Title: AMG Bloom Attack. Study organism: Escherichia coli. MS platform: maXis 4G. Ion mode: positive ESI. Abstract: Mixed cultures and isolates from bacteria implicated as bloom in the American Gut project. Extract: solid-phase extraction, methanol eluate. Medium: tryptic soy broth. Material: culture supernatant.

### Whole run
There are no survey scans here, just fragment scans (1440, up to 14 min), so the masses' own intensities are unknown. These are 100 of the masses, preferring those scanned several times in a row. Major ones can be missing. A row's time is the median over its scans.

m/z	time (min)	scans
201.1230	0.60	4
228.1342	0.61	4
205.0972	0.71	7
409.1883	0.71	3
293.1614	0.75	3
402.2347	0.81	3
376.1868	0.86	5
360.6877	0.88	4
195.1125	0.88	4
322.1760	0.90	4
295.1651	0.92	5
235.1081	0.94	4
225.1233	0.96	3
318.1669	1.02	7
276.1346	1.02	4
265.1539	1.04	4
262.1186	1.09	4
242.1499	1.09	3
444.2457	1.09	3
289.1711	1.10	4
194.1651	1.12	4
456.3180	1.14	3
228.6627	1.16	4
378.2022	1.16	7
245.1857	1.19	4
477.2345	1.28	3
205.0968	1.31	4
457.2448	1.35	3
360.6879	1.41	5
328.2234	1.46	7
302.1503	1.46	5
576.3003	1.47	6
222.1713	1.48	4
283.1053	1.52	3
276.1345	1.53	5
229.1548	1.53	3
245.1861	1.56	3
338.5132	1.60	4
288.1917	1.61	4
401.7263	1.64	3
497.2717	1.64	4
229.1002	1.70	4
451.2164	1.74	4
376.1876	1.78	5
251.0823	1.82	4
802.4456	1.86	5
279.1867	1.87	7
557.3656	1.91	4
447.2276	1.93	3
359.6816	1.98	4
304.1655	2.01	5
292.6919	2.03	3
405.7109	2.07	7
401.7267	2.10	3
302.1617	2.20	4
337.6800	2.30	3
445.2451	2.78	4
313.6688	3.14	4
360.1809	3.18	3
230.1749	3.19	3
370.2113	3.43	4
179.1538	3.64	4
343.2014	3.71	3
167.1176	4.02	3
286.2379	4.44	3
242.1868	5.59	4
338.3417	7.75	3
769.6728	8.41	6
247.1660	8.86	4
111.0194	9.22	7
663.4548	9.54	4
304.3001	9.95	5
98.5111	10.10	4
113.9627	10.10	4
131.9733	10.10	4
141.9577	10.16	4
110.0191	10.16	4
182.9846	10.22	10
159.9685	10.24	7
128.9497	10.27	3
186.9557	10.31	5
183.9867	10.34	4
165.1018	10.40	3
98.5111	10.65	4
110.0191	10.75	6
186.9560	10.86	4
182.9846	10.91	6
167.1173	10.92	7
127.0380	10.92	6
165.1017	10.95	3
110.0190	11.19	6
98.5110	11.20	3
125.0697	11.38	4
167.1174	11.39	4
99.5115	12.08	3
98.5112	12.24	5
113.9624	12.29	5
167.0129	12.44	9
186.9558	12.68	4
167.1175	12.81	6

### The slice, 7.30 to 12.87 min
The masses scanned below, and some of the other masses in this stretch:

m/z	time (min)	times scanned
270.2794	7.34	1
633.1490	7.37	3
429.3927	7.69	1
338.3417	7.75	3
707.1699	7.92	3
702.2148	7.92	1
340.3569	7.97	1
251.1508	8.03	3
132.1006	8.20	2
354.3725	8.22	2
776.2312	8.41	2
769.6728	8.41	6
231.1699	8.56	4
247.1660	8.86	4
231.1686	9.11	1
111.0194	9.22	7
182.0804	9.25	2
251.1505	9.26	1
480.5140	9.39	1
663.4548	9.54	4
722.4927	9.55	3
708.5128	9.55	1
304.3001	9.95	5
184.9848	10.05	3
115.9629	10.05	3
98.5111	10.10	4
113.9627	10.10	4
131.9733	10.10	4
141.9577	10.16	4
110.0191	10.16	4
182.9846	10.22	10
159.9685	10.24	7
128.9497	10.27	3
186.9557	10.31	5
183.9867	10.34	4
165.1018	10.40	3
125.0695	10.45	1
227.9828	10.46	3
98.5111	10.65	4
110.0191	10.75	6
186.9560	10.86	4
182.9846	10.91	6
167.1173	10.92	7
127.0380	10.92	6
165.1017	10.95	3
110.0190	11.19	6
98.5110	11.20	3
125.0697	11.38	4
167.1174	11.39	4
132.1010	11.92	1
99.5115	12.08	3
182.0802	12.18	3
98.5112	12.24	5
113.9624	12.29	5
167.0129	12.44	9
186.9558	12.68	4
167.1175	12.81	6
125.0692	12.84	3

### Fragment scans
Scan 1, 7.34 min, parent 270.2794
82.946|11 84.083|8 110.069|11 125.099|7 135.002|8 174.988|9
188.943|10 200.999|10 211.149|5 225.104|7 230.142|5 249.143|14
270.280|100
Ion formula probably C17H36NO+. This scan alone may not settle the call.

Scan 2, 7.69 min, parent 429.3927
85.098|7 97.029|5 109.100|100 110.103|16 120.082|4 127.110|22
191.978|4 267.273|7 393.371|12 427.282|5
Ion formula probably C26H53O4+. Another ion of the same compound would help confirm this.
Annotated peaks: 97.029 C5H5O2+; 109.100 C8H13+; 393.371 C26H49O2+ (2 H2O lost)

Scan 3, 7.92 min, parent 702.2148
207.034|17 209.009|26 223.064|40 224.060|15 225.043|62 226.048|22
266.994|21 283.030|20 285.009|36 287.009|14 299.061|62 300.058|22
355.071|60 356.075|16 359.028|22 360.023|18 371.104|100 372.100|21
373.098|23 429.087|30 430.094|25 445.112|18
Reads as siloxane background ion. This scan alone may not settle the call.

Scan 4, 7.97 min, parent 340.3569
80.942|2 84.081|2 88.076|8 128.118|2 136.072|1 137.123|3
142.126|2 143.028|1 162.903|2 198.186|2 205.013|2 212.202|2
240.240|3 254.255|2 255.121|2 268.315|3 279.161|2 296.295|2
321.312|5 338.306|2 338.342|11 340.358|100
By mass alone: 88.076 C4H10NO+, 84.081 C5H10N+. Formula candidates: C22H46NO+, score 0.36.

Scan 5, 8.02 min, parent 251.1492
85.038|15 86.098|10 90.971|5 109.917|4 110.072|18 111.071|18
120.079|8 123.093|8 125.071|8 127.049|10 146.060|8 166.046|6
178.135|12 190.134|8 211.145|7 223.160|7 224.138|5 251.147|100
Ion formula probably C12H19N4O2+. This scan alone may not settle the call.

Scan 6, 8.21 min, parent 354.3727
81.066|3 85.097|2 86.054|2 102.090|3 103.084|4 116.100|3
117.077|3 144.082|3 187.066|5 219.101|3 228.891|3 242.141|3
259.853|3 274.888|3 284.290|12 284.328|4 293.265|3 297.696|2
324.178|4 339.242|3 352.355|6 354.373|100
Ion formula probably C23H48NO+.

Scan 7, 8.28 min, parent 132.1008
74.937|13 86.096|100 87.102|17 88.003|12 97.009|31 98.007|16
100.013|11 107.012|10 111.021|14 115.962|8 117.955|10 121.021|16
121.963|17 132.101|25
Ion formula probably C6H14NO2+. This scan alone may not settle the call. Much of the strong signal is not assigned to this ion.

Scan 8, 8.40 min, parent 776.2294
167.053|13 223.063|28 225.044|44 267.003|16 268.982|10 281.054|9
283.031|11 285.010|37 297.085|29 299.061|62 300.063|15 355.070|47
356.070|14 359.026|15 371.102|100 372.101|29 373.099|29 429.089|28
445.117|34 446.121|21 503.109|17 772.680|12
Reads as siloxane background ion. This scan alone may not settle the call.

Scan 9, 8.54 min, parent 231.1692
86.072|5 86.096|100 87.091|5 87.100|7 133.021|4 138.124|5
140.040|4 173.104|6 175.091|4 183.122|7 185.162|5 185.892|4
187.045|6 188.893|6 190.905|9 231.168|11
Ion C11H23N2O3+, likely [M+H]+ of C11H22N2O3; structure open. Likely class: Carboxylic acids and derivatives.
Possible structures for C11H22N2O3 [M+H]+ (probability): H-Ile-Val-OH, CCC(C)C(N)C(=O)NC(C(=O)O)C(C)C 13%; Leucylvaline, CC(C)CC(N)C(=O)NC(C(=O)O)C(C)C 7%; something else 80%
Annotated peaks: 86.096 C5H12N+; 87.091 C4H11N2+; 231.168 precursor

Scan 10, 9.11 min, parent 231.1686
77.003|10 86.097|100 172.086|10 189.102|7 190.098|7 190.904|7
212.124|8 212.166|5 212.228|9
Ion formula probably C11H23N2O3+. This scan alone may not settle the call.

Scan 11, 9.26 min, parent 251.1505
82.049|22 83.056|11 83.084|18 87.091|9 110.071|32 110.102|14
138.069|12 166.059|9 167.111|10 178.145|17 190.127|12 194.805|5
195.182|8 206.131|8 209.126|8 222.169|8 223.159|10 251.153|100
By mass alone: 87.091 C4H11N2+, 83.084 C6H11+.

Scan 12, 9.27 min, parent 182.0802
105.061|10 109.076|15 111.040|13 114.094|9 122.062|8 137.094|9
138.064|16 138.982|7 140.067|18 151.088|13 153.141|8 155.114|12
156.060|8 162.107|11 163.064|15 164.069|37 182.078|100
Mass differences fit H2O to 164.069. By mass alone: 109.076 C6H9N2+.

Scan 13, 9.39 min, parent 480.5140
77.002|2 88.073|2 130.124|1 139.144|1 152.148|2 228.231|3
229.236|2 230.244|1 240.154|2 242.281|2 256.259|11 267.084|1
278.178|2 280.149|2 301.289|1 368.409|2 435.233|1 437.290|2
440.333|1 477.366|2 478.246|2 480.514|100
Ion C32H66NO+, likely [M+H]+ of C32H65NO; structure open.

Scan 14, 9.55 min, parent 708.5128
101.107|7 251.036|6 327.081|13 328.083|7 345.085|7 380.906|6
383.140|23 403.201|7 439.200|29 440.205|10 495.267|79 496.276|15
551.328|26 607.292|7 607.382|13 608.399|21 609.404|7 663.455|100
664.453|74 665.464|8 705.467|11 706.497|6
By mass alone: 101.107 C5H13N2+. Formula candidates: C37H75NO9P+, score 0.11.

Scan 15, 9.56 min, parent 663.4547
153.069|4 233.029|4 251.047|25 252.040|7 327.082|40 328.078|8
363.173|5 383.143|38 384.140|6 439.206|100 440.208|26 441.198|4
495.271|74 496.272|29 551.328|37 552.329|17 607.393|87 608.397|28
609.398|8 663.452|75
Composition C42H64O4P+; not identified further. This scan alone may not settle the call.

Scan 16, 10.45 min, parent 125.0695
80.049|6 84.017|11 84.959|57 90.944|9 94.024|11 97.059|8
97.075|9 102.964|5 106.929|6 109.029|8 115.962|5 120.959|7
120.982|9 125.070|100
Mass differences fit CO to 97.075. By mass alone: 97.075 C5H9N2+, 80.049 C5H6N+.

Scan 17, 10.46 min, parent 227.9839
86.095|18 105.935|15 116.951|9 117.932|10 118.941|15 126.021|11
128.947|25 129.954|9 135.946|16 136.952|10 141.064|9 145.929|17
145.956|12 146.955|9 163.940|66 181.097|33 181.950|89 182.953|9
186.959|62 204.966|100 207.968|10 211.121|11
Reads as inorganic or metal-containing ion.

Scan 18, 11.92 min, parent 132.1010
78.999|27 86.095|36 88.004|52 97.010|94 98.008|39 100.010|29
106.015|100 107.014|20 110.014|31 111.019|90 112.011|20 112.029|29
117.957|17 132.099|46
Mass differences fit CH2O2 to 86.095. By mass alone: 86.095 C5H12N+. Commonly read as 86.095 (leucine or isoleucine immonium), though other structures fit.

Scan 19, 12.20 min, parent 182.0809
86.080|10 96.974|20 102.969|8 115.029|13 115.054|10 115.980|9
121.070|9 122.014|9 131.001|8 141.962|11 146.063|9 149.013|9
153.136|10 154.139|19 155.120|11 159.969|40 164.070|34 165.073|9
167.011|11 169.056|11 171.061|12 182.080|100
Ion formula probably C9H12NO3+.

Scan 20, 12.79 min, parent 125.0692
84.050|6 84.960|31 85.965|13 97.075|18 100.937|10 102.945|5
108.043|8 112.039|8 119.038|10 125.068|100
Mass differences fit NH3 to 108.043. By mass alone: 97.075 C5H9N2+.

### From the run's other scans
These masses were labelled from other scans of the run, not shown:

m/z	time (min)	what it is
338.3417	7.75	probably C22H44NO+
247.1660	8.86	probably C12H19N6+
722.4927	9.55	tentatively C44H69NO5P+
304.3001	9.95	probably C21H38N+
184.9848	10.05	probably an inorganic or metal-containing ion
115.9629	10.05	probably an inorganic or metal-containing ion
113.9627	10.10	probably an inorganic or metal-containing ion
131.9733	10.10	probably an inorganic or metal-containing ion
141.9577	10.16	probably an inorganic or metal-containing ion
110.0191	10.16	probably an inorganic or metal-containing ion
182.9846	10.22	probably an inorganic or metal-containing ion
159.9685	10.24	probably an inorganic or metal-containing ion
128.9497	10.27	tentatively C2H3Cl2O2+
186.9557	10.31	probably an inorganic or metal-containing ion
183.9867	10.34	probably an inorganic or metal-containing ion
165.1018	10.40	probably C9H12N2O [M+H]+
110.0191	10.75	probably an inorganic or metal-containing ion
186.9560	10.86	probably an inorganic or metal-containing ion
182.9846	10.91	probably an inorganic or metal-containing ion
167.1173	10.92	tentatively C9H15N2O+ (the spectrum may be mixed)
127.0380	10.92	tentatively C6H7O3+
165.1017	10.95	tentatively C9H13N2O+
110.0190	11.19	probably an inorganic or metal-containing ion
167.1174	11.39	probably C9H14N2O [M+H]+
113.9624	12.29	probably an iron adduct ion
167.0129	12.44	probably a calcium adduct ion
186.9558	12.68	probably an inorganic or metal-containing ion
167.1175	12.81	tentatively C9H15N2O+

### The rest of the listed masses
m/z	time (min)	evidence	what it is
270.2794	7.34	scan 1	tentatively C17H36NO+
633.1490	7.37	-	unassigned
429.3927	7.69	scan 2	tentatively C26H53O4+
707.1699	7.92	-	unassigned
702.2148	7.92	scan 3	probably a siloxane background ion
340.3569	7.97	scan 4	unassigned
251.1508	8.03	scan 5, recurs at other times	tentatively C12H19N4O2+ (perhaps background, or a peak's tail)
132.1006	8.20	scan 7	tentatively C6H14NO2+ (the spectrum may be mixed)
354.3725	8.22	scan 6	tentatively C23H48NO+
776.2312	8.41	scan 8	probably a siloxane background ion
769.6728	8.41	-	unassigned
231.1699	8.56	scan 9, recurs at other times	probably C11H22N2O3 [M+H]+ (perhaps background, or a peak's tail)
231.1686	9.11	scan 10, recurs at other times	tentatively C11H23N2O3+ (perhaps background, or a peak's tail)
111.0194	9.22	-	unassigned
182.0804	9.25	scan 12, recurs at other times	unassigned (perhaps background, or a peak's tail)
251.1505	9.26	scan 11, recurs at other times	unassigned (perhaps background, or a peak's tail)
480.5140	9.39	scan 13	probably C32H65NO [M+H]+
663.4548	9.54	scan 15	probably C42H64O4P+
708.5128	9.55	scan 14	unassigned
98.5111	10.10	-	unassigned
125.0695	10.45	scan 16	unassigned
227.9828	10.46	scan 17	probably an inorganic or metal-containing ion
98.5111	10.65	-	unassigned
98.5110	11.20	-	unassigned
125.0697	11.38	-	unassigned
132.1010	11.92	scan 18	unassigned
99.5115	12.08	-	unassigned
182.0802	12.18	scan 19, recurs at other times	tentatively C9H12NO3+ (perhaps background, or a peak's tail)
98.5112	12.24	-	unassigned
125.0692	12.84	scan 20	unassigned